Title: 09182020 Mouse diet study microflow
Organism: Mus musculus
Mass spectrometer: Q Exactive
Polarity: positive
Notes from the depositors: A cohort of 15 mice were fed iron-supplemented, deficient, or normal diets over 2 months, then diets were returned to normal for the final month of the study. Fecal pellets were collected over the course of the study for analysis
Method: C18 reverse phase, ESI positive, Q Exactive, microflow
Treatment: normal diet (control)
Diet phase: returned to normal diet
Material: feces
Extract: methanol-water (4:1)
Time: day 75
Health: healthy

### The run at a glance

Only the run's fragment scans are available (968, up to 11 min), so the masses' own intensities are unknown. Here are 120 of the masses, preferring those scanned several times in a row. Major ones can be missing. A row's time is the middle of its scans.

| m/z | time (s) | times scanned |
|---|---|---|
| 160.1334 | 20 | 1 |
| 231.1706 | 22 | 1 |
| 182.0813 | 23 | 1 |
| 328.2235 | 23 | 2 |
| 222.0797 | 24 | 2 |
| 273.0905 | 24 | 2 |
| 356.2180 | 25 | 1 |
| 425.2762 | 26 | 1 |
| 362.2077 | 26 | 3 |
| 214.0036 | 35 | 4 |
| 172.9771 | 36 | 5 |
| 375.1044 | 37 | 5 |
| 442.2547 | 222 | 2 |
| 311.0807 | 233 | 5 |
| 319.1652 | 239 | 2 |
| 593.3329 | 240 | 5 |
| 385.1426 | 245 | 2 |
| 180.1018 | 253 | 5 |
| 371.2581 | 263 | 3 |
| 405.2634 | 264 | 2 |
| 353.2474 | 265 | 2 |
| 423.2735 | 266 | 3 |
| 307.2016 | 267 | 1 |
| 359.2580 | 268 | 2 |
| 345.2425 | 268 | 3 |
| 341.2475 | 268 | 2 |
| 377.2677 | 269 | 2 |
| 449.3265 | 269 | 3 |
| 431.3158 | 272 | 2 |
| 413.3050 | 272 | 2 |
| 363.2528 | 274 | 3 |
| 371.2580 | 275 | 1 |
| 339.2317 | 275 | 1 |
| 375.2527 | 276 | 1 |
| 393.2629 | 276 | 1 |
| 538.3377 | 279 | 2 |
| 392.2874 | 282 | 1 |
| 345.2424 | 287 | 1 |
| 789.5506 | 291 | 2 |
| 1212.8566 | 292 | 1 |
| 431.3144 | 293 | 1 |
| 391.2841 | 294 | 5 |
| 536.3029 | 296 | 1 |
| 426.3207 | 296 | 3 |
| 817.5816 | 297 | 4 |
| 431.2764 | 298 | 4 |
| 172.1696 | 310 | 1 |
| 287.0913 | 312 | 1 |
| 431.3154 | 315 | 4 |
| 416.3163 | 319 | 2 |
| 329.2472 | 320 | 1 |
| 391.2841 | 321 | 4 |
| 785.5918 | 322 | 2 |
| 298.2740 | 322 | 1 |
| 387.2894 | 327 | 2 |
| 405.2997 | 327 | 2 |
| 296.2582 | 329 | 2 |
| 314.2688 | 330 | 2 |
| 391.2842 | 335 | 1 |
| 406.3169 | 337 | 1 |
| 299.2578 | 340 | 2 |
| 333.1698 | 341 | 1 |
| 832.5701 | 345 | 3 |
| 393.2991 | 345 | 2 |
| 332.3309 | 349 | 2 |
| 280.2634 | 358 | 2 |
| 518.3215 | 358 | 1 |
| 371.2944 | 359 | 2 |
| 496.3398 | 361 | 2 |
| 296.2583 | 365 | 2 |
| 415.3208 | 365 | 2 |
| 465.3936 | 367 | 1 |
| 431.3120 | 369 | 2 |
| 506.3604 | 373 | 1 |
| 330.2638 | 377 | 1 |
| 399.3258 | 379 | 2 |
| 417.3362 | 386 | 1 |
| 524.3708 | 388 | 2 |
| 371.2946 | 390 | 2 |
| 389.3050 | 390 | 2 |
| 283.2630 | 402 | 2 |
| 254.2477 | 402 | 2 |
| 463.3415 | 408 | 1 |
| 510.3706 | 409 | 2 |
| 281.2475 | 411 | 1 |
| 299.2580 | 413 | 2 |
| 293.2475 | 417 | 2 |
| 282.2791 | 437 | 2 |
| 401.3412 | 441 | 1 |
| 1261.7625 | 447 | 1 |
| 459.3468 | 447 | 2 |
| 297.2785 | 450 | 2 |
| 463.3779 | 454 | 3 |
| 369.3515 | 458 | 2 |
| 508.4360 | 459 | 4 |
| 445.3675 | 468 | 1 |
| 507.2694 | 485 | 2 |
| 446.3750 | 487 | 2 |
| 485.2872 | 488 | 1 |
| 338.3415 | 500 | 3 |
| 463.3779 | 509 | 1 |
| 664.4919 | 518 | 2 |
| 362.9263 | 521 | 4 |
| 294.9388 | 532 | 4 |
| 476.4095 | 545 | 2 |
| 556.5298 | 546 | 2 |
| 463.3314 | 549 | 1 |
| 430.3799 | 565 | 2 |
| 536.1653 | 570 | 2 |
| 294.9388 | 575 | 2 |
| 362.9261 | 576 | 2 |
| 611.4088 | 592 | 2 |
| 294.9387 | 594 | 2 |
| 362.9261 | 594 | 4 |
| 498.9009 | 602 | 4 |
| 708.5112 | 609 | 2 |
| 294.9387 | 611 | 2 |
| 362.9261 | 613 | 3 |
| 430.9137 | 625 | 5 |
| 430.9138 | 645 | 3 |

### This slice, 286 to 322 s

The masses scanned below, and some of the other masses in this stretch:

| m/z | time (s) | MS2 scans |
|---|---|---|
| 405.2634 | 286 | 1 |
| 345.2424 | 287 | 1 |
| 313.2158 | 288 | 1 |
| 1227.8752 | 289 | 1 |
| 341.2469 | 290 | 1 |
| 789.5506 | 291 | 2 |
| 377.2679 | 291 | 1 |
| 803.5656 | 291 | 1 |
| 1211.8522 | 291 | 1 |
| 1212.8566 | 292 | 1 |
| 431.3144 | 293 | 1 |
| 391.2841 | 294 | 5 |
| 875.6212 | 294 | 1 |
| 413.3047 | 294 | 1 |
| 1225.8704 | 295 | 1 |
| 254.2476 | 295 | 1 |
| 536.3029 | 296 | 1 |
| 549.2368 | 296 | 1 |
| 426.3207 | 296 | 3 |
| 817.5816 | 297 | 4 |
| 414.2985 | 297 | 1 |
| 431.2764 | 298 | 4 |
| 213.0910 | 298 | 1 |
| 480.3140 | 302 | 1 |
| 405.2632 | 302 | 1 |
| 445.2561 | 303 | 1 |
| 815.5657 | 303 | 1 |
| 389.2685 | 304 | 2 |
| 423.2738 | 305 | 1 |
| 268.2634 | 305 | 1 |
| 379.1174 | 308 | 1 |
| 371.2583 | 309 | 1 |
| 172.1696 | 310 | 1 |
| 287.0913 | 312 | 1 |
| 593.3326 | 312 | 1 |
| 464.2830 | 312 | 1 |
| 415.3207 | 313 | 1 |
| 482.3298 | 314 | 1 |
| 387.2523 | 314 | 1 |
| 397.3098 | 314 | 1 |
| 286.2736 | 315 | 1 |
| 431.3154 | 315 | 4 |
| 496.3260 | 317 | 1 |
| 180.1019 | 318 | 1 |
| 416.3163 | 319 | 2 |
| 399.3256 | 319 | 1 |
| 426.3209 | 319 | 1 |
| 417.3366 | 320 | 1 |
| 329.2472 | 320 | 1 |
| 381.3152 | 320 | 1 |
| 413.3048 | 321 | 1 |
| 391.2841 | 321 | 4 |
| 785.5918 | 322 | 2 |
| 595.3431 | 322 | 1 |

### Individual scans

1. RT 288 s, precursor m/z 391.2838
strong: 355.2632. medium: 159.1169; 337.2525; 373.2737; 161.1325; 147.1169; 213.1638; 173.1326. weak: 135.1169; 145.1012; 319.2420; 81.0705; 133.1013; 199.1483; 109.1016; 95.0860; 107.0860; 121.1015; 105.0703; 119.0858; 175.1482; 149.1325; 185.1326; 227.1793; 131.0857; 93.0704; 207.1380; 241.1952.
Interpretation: C24H39O4+; most likely C24H38O4 as [M+H]+. No structure assigned. Estimated probability 0.80.
Assigned peaks:
  373.2737: C24H37O3+
  355.2632: C24H35O2+
  337.2525: C24H33O+
  319.2420: C24H31+
  241.1952: C18H25+
  227.1793: C17H23+
  213.1638: C16H21+
  207.1380: C13H19O2+
  199.1483: C15H19+
  185.1326: C14H17+
  175.1482: C13H19+
  173.1326: C13H17+
  161.1325: C12H17+
  159.1169: C12H15+
  149.1325: C11H17+
  147.1169: C11H15+
  145.1012: C11H13+
  135.1169: C10H15+
  133.1013: C10H13+
  131.0857: C10H11+
  119.0858: C9H11+
  109.1016: C8H13+
  107.0860: C8H11+
  105.0703: C8H9+
  95.0860: C7H11+
  93.0704: C7H9+
  81.0705: C6H9+
Ranked candidates for C24H38O4 [M+H]+:
  CC(CCC(=O)O)C1CCC2C3CC(=O)C4CC(O)CCC4(C)C3CCC12C (9%)
  3beta,7beta-Dihydroxychol-5-en-24-oic Acid, CC(CCC(=O)O)C1CCC2C3C(O)C=C4CC(O)CCC4(C)C3CCC12C (5%)
  something else (86%)

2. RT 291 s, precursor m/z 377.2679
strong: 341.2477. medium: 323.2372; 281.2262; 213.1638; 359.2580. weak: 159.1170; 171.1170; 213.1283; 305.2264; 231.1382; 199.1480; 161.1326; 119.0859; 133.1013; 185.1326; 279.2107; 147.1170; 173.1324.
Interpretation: Level 2: C23H38O5 | [M+H-H2O]+ | CC(CC(=O)O)C1CCC2C3C(O)CC4CC(O)CCC4(C)C3CC(O)C12C.
Assigned peaks:
  359.2580: C23H35O3+
  341.2477: C23H33O2+
  323.2372: C23H31O+
  305.2264: C23H29+
  281.2262: C21H29+
  279.2107: C21H27+
  231.1382: C15H19O2+
  213.1638: C16H21+
  199.1480: C15H19+
  185.1326: C14H17+
  173.1324: C13H17+
  171.1170: C13H15+
  161.1326: C12H17+
  159.1170: C12H15+
  147.1170: C11H15+
  133.1013: C10H13+
  119.0859: C9H11+

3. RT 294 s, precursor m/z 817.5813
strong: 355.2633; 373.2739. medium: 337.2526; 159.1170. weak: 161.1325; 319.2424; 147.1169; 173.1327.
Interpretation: Composition C48H81O10+; not identified further. Estimated probability 1.00. Likely class: Steroids and steroid derivatives.
Assigned peaks:
  373.2739: C24H37O3+
  355.2633: C24H35O2+
  337.2526: C24H33O+
  319.2424: C24H31+
  173.1327: C13H17+
  161.1325: C12H17+
  159.1170: C12H15+
  147.1169: C11H15+

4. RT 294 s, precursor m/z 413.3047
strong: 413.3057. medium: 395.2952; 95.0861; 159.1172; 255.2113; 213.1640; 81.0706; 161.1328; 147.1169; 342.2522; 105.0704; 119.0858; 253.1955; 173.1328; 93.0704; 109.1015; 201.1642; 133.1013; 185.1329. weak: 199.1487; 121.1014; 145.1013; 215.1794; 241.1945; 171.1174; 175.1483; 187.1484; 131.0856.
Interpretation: Level 3: related to the [M+H-2H2O]+ ion of a known compound, COC(=O)CCC(C)C1CCC2(O)C3C(O)CC4CC(O)CCC4(C)C3CCC12C, with +C2H2 (+26.0157 Da). 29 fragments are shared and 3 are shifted. Ion formula C27H41O3+. Treat the relationship as a lead only.
Assigned peaks:
  413.3057: precursor
  395.2952: C27H39O2+
  255.2113: C19H27+
  253.1955: C19H25+
  241.1945: C18H25+
  215.1794: C16H23+
  213.1640: C16H21+
  201.1642: C15H21+
  199.1487: C15H19+
  187.1484: C14H19+
  185.1329: C14H17+
  175.1483: C13H19+
  173.1328: C13H17+
  171.1174: C13H15+
  161.1328: C12H17+
  159.1172: C12H15+
  147.1169: C11H15+
  145.1013: C11H13+
  133.1013: C10H13+
  131.0856: C10H11+
  119.0858: C9H11+
  109.1015: C8H13+
  105.0704: C8H9+
  95.0861: C7H11+

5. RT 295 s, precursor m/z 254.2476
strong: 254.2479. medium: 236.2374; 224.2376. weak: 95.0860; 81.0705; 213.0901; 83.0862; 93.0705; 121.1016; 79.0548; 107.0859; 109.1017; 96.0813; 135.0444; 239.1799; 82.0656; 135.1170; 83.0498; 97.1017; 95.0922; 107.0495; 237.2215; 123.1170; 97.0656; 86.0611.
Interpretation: Composition C16H32NO+; not identified further. Estimated probability 0.99.
Assigned peaks:
  254.2479: precursor
  237.2215: C16H29O+
  236.2374: C16H30N+
  224.2376: C15H30N+
  135.1170: C10H15+
  123.1170: C9H15+
  109.1017: C8H13+
  107.0859: C8H11+
  97.1017: C7H13+
  97.0656: C6H9O+
  96.0813: C6H10N+
  95.0860: C7H11+
  93.0705: C7H9+
  86.0611: C4H8NO+
  83.0862: C6H11+
  83.0498: C5H7O+
  82.0656: C5H8N+
  81.0705: C6H9+
  79.0548: C6H7+

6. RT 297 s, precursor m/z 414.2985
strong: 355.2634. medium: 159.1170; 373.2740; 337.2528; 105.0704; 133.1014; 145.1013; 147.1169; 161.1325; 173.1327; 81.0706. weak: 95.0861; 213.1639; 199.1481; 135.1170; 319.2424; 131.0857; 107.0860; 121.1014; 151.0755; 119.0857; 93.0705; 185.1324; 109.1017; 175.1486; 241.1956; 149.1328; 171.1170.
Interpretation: By mass alone: 173.1327 C13H17+, 161.1325 C12H17+, 159.1170 C12H15+, 147.1169 C11H15+, 145.1013 C11H13+, 135.1170 C10H15+, 133.1014 C10H13+, 131.0857 C10H11+, 119.0857 C9H11+, 107.0860 C8H11+, 105.0704 C8H9+, 95.0861 C7H11+, 93.0705 C7H9+.

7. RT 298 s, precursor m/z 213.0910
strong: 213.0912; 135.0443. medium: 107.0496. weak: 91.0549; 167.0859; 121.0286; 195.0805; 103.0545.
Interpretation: Composition C14H13O2+; not identified further. Estimated probability 1.00. Likely class: Stilbenes.
Assigned peaks:
  213.0912: precursor
  195.0805: C14H11O+
  167.0859: C13H11+
  135.0443: C8H7O2+
  121.0286: C7H5O2+
  107.0496: C7H7O+
  103.0545: C8H7+
  91.0549: C7H7+

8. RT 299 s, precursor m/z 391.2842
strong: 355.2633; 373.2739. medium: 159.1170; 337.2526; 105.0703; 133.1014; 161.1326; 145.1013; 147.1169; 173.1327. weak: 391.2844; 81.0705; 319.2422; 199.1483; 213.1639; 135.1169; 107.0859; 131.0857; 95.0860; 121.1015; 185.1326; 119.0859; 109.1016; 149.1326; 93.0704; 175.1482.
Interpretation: C24H39O4+; most likely C24H38O4 as [M+H]+. No structure assigned. Estimated probability 0.81. Likely class: Steroids and steroid derivatives.
Assigned peaks:
  391.2844: precursor
  373.2739: C24H37O3+
  355.2633: C24H35O2+
  337.2526: C24H33O+
  319.2422: C24H31+
  213.1639: C16H21+
  199.1483: C15H19+
  185.1326: C14H17+
  175.1482: C13H19+
  173.1327: C13H17+
  161.1326: C12H17+
  159.1170: C12H15+
  149.1326: C11H17+
  147.1169: C11H15+
  145.1013: C11H13+
  135.1169: C10H15+
  133.1014: C10H13+
  131.0857: C10H11+
  119.0859: C9H11+
  109.1016: C8H13+
  107.0859: C8H11+
  105.0703: C8H9+
  95.0860: C7H11+
  93.0704: C7H9+
  81.0705: C6H9+
Ranked candidates for C24H38O4 [M+H]+:
  CC(CCC(=O)O)C1CCC2C3CC(=O)C4CC(O)CCC4(C)C3CCC12C (9%)
  3beta,7beta-Dihydroxychol-5-en-24-oic Acid, CC(CCC(=O)O)C1CCC2C3C(O)C=C4CC(O)CCC4(C)C3CCC12C (5%)
  something else (86%)

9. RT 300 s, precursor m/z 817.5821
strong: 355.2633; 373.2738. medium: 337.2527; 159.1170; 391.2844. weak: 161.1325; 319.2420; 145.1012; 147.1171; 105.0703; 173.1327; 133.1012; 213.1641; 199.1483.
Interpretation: Composition C48H81O10+; not identified further. Estimated probability 1.00.
Assigned peaks:
  391.2844: C24H39O4+
  373.2738: C24H37O3+
  355.2633: C24H35O2+
  337.2527: C24H33O+
  319.2420: C24H31+
  213.1641: C16H21+
  199.1483: C15H19+
  173.1327: C13H17+
  161.1325: C12H17+
  159.1170: C12H15+
  147.1171: C11H15+
  145.1012: C11H13+
  133.1012: C10H13+
  105.0703: C8H9+

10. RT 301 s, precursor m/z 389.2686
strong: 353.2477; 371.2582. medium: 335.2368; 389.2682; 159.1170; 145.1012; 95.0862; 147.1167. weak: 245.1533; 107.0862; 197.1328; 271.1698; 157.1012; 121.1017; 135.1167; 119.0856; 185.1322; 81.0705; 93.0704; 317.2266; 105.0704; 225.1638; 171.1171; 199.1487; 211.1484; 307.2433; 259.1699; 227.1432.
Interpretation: Composition C24H37O4+; not identified further. Estimated probability 1.00.
Assigned peaks:
  389.2682: precursor
  371.2582: C24H35O3+
  353.2477: C24H33O2+
  335.2368: C24H31O+
  317.2266: C24H29+
  307.2433: C23H31+
  271.1698: C18H23O2+
  259.1699: C17H23O2+
  245.1533: C16H21O2+
  227.1432: C16H19O+
  225.1638: C17H21+
  211.1484: C16H19+
  199.1487: C15H19+
  197.1328: C15H17+
  185.1322: C14H17+
  171.1171: C13H15+
  159.1170: C12H15+
  157.1012: C12H13+
  147.1167: C11H15+
  145.1012: C11H13+
  135.1167: C10H15+
  119.0856: C9H11+
  107.0862: C8H11+
  105.0704: C8H9+
  95.0862: C7H11+
  93.0704: C7H9+
  81.0705: C6H9+

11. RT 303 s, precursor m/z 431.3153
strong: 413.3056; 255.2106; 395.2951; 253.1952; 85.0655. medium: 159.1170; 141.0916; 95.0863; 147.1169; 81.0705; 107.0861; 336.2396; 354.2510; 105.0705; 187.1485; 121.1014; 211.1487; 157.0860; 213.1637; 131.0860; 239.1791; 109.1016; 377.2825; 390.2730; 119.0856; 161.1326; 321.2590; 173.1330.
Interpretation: Composition C27H43O4+; not identified further. Estimated probability 0.99.
Assigned peaks:
  413.3056: C27H41O3+
  395.2951: C27H39O2+
  321.2590: C24H33+
  255.2106: C19H27+
  253.1952: C19H25+
  239.1791: C18H23+
  213.1637: C16H21+
  211.1487: C16H19+
  187.1485: C14H19+
  173.1330: C13H17+
  161.1326: C12H17+
  159.1170: C12H15+
  157.0860: C8H13O3+
  147.1169: C11H15+
  141.0916: C8H13O2+
  131.0860: C10H11+
  119.0856: C9H11+
  109.1016: C8H13+
  107.0861: C8H11+
  105.0705: C8H9+
  95.0863: C7H11+
  85.0655: C5H9O+
  81.0705: C6H9+

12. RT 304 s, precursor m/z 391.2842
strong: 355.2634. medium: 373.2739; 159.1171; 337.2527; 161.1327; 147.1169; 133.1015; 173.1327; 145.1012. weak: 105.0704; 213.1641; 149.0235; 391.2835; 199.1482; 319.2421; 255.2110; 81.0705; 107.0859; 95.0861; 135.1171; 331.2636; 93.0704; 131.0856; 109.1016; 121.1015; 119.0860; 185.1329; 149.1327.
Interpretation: C24H39O4+; most likely C24H38O4 as [M+H]+. No structure assigned. Estimated probability 0.80.
Assigned peaks:
  391.2835: precursor
  373.2739: C24H37O3+
  355.2634: C24H35O2+
  337.2527: C24H33O+
  331.2636: C22H35O2+
  319.2421: C24H31+
  255.2110: C19H27+
  213.1641: C16H21+
  199.1482: C15H19+
  185.1329: C14H17+
  173.1327: C13H17+
  161.1327: C12H17+
  159.1171: C12H15+
  149.1327: C11H17+
  149.0235: C8H5O3+
  147.1169: C11H15+
  145.1012: C11H13+
  135.1171: C10H15+
  133.1015: C10H13+
  131.0856: C10H11+
  119.0860: C9H11+
  109.1016: C8H13+
  107.0859: C8H11+
  105.0704: C8H9+
  95.0861: C7H11+
  93.0704: C7H9+
  81.0705: C6H9+
Ranked candidates for C24H38O4 [M+H]+:
  CC(CCC(=O)O)C1CCC2C3CC(=O)C4CC(O)CCC4(C)C3CCC12C (9%)
  3beta,7beta-Dihydroxychol-5-en-24-oic Acid, CC(CCC(=O)O)C1CCC2C3C(O)C=C4CC(O)CCC4(C)C3CCC12C (5%)
  something else (86%)

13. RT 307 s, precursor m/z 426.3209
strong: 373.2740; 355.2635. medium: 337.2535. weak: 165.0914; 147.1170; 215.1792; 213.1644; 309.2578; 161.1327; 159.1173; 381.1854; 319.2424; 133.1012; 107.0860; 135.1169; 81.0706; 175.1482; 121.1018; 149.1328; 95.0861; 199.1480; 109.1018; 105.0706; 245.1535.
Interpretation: C24H40O5, [M+NH4]+: cholic acid or an isomer (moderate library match). CC(CCC(=O)O)C1CCC2C3C(O)CC4CC(O)CCC4(C)C3CC(O)C12C. (Lipids and lipid-like molecules > Steroids and steroid derivatives).
Assigned peaks:
  373.2740: C24H37O3+
  355.2635: C24H35O2+
  337.2535: C24H33O+
  215.1792: C16H23+
  213.1644: C16H21+
  199.1480: C15H19+
  161.1327: C12H17+
  159.1173: C12H15+
  147.1170: C11H15+
  133.1012: C10H13+
  109.1018: C8H13+
  107.0860: C8H11+
  105.0706: C8H9+
  95.0861: C7H11+
  81.0706: C6H9+

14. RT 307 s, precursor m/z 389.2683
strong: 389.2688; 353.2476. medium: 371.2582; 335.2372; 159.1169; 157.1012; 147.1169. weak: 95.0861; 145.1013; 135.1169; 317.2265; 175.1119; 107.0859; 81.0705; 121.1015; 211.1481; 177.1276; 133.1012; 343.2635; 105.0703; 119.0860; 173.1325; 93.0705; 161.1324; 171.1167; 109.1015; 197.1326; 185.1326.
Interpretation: Composition C24H37O4+; not identified further. Estimated probability 1.00. Likely class: Steroids and steroid derivatives.
Assigned peaks:
  389.2688: precursor
  371.2582: C24H35O3+
  353.2476: C24H33O2+
  343.2635: C23H35O2+
  335.2372: C24H31O+
  317.2265: C24H29+
  211.1481: C16H19+
  197.1326: C15H17+
  185.1326: C14H17+
  177.1276: C12H17O+
  175.1119: C12H15O+
  173.1325: C13H17+
  171.1167: C13H15+
  161.1324: C12H17+
  159.1169: C12H15+
  157.1012: C12H13+
  147.1169: C11H15+
  145.1013: C11H13+
  135.1169: C10H15+
  133.1012: C10H13+
  119.0860: C9H11+
  109.1015: C8H13+
  107.0859: C8H11+
  105.0703: C8H9+
  95.0861: C7H11+
  93.0705: C7H9+
  81.0705: C6H9+

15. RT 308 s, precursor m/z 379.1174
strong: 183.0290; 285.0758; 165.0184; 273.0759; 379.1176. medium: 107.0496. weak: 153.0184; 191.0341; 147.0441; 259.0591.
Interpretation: Composition C22H19O6+; not identified further. Estimated probability 1.00. Likely class: Diarylheptanoids.
Assigned peaks:
  379.1176: precursor
  285.0758: C16H13O5+
  273.0759: C15H13O5+
  191.0341: C10H7O4+
  183.0290: C8H7O5+
  165.0184: C8H5O4+
  153.0184: C7H5O4+
  147.0441: C9H7O2+
  107.0496: C7H7O+

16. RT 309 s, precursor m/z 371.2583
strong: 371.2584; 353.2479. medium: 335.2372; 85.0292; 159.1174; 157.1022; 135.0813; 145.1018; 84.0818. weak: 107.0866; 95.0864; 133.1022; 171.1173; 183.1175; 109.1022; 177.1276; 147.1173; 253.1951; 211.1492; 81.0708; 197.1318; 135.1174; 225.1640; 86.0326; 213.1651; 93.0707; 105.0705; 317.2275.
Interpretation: Precursor loses H2O to 353.2479, 2 H2O to 335.2372. By mass alone: 171.1173 C13H15+, 159.1174 C12H15+, 147.1173 C11H15+, 145.1018 C11H13+, 135.1174 C10H15+, 105.0705 C8H9+.

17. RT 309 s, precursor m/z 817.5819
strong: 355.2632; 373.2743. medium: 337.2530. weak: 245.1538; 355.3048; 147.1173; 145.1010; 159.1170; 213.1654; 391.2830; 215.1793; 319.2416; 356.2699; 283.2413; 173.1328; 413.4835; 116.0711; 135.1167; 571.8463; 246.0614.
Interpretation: Appears at about the same time as scan 13, and the two masses fit one molecule, C24H40O5, as [M+NH4]+ there and [2M+H]+ here. So this ion is probably C48H81O10+.
Assigned peaks:
  373.2743: C24H37O3+
  355.2632: C24H35O2+
  337.2530: C24H33O+
  319.2416: C24H31+
  245.1538: C16H21O2+
  215.1793: C16H23+
  173.1328: C13H17+
  159.1170: C12H15+
  147.1173: C11H15+
  145.1010: C11H13+
  135.1167: C10H15+

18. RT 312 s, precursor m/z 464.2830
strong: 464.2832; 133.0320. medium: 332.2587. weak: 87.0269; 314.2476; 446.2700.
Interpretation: Ion formula probably C26H42NO4S+. Estimated probability 0.75.
Assigned peaks:
  464.2832: precursor
  332.2587: C21H34NO2+
  314.2476: C21H32NO+
  133.0320: C5H9O2S+
  87.0269: C4H7S+

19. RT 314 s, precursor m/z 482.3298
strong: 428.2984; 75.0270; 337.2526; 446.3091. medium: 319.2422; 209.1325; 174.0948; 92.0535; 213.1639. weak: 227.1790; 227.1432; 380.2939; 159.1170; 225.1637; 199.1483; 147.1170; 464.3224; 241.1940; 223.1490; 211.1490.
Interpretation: C27H48NO4S+; most likely C27H47NO4S as [M+H]+. No structure assigned. Estimated probability 0.97. Likely class: Steroids and steroid derivatives.
Assigned peaks:
  446.3091: C27H44NO2S+
  428.2984: C27H42NOS+
  337.2526: C24H33O+
  319.2422: C24H31+
  227.1790: C17H23+
  227.1432: C16H19O+
  225.1637: C17H21+
  223.1490: C17H19+
  213.1639: C16H21+
  211.1490: C16H19+
  209.1325: C16H17+
  199.1483: C15H19+
  174.0948: C8H16NOS+
  159.1170: C12H15+
  147.1170: C11H15+
  92.0535: C3H10NS+
  75.0270: C3H7S+
Ranked candidates for C27H47NO4S [M+H]+:
  CSCCNC(=O)CCC(C)C1CCC2C3C(O)CC4CC(O)CCC4(C)C3CC(O)C12C (45%)
  CSCCNC(=O)CCC(C)C1CCC2C3C(O)C(O)C4CC(O)CCC4(C)C3CCC12C (14%)
  CSCCNC(=O)CCC(C)C1C(O)CC2C3C(O)CC4CC(O)CCC4(C)C3CCC21C (in silico) (3%)
  something else (38%)

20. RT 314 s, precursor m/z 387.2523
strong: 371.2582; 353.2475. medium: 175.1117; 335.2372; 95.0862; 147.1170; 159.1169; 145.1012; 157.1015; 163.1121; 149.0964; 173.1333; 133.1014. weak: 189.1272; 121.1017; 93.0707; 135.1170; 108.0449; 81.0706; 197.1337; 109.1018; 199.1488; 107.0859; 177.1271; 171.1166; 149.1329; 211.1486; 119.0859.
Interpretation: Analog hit: a known compound | CC(CCC(=O)O)C1CCC2C3CC(=O)C4CC(=O)CCC4(C)C3CCC12C | [M+H]+ | delta -2.0157 | -H2. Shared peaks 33, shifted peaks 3. Ion C24H35O4+, neutral C24H34O4. Reads as two fewer hydrogens (one more ring or double bond). The link is tentative.
Assigned peaks:
  211.1486: C16H19+
  199.1488: C15H19+
  197.1337: C15H17+
  189.1272: C13H17O+
  177.1271: C12H17O+
  175.1117: C12H15O+
  173.1333: C13H17+
  171.1166: C13H15+
  163.1121: C11H15O+
  159.1169: C12H15+
  157.1015: C12H13+
  149.1329: C11H17+
  149.0964: C10H13O+
  147.1170: C11H15+
  145.1012: C11H13+
  135.1170: C10H15+
  133.1014: C10H13+
  119.0859: C9H11+
  107.0859: C8H11+
  95.0862: C7H11+
  93.0707: C7H9+

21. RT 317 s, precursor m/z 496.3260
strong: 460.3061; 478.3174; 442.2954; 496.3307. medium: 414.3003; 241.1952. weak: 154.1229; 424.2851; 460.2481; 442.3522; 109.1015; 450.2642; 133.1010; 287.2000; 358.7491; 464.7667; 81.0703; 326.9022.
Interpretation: Ion formula probably C27H46NO7+. Estimated probability 0.86.
Assigned peaks:
  496.3307: precursor
  478.3174: C27H44NO6+
  460.3061: C27H42NO5+
  442.2954: C27H40NO4+
  424.2851: C27H38NO3+
  414.3003: C26H40NO3+
  241.1952: C18H25+
  154.1229: C9H16NO+
  133.1010: C10H13+
  109.1015: C8H13+
  81.0703: C6H9+

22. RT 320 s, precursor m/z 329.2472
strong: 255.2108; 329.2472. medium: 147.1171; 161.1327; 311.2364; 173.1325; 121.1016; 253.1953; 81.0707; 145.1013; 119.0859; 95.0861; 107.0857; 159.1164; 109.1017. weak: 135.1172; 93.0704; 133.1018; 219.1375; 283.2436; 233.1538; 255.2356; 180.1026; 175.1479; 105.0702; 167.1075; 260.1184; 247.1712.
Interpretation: Composition C22H33O2+; not identified further. Estimated probability 1.00. Likely class: Steroids and steroid derivatives.
Assigned peaks:
  329.2472: precursor
  255.2108: C19H27+
  253.1953: C19H25+
  233.1538: C15H21O2+
  219.1375: C14H19O2+
  175.1479: C13H19+
  173.1325: C13H17+
  167.1075: C10H15O2+
  161.1327: C12H17+
  159.1164: C12H15+
  147.1171: C11H15+
  145.1013: C11H13+
  135.1172: C10H15+
  133.1018: C10H13+
  119.0859: C9H11+
  109.1017: C8H13+
  107.0857: C8H11+
  105.0702: C8H9+
  95.0861: C7H11+
  93.0704: C7H9+
  81.0707: C6H9+

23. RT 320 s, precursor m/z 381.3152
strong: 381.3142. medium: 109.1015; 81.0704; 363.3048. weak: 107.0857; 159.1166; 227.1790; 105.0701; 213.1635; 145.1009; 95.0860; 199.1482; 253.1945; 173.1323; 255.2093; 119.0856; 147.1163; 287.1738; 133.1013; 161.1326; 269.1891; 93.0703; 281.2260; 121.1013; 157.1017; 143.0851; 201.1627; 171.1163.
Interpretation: Composition C27H41O+; not identified further. Estimated probability 1.00. Likely class: Steroids and steroid derivatives. Possibly formed in the source.
Assigned peaks:
  381.3142: precursor
  363.3048: C27H39+
  281.2260: C21H29+
  227.1790: C17H23+
  213.1635: C16H21+
  199.1482: C15H19+
  173.1323: C13H17+
  171.1163: C13H15+
  161.1326: C12H17+
  159.1166: C12H15+
  157.1017: C12H13+
  147.1163: C11H15+
  145.1009: C11H13+
  143.0851: C11H11+
  133.1013: C10H13+
  119.0856: C9H11+
  109.1015: C8H13+
  107.0857: C8H11+
  105.0701: C8H9+
  95.0860: C7H11+
  93.0703: C7H9+
  81.0704: C6H9+

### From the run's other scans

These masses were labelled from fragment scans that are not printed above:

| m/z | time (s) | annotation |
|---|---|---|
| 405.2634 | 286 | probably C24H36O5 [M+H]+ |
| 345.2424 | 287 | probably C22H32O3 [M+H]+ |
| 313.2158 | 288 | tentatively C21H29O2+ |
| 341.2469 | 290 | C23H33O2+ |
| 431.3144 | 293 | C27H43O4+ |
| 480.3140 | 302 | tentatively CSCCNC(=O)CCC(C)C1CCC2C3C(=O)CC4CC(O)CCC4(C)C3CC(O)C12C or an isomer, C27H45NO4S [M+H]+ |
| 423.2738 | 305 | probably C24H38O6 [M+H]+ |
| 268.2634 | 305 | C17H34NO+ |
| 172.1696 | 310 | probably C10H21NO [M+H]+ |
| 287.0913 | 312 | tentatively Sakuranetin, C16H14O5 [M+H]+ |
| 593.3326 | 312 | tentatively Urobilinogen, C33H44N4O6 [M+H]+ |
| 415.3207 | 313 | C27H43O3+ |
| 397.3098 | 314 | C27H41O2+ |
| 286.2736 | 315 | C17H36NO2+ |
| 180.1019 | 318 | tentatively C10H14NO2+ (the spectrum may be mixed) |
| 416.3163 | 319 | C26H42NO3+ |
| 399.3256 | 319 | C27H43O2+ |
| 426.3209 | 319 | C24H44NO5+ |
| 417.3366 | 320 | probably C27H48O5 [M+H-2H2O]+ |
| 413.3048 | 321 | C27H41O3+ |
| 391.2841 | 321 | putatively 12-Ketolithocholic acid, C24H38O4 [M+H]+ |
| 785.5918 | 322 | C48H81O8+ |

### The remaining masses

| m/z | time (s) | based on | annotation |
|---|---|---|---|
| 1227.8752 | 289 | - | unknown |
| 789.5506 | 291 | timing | probably [2M+H]+ of the molecule that gives 377.2679 (C23H38O5) |
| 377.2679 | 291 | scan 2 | putatively CC(CC(=O)O)C1CCC2C3C(O)CC4CC(O)CCC4(C)C3CC(O)C12C, C23H38O5 [M+H-H2O]+ |
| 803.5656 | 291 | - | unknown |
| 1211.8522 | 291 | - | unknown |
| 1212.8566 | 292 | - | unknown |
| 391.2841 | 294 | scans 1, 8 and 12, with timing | probably [M+H-H2O]+ of the molecule that gives 426.3207 (tentatively cholic acid or an isomer) |
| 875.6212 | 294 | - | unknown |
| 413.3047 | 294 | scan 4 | C27H41O3+ |
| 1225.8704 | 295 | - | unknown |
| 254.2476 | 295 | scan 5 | C16H32NO+ |
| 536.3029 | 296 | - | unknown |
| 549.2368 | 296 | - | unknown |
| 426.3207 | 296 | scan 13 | tentatively cholic acid or an isomer, C24H40O5 [M+NH4]+ |
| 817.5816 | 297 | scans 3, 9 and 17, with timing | probably [2M+H]+ of the molecule that gives 426.3207 (tentatively cholic acid or an isomer) |
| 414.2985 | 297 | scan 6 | unknown |
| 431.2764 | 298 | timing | probably [M+Na]+ of the molecule that gives 426.3207 (tentatively cholic acid or an isomer) |
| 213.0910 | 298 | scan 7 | C14H13O2+ |
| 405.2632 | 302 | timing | probably [M+H-H2O]+ of the molecule that gives 423.2738 (C24H38O6) |
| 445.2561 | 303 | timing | probably [M+Na]+ of the molecule that gives 423.2738 (C24H38O6) |
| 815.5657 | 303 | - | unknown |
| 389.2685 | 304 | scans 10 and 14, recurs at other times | C24H37O4+ (perhaps background, or a peak's tail) |
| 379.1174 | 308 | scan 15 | C22H19O6+ |
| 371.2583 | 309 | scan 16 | unknown |
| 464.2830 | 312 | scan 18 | tentatively C26H42NO4S+ |
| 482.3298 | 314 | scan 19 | probably C27H47NO4S [M+H]+ |
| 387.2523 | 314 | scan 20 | probably C24H34O4 [M+H]+ |
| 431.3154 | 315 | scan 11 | C27H43O4+ |
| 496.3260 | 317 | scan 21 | tentatively C27H46NO7+ |
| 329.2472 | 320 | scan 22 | C22H33O2+ |
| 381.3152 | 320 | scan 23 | C27H41O+ |
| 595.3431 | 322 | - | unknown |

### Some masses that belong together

- At 291 s, 2 masses probably come from one molecule, putatively CC(CC(=O)O)C1CCC2C3C(O)CC4CC(O)CCC4(C)C3CC(O)C12C (C23H38O5): 377.2679 [M+H-H2O]+ and 789.5506 [2M+H]+.
- At 296 s, 4 masses probably come from one molecule, tentatively cholic acid or an isomer (C24H40O5): 426.3207 [M+NH4]+, 431.2764 [M+Na]+, 391.2841 [M+H-H2O]+ and 817.5816 [2M+H]+.
- At 305 s, 3 masses probably come from one molecule, C24H38O6: 423.2738 [M+H]+, 445.2561 [M+Na]+ and 405.2632 [M+H-H2O]+.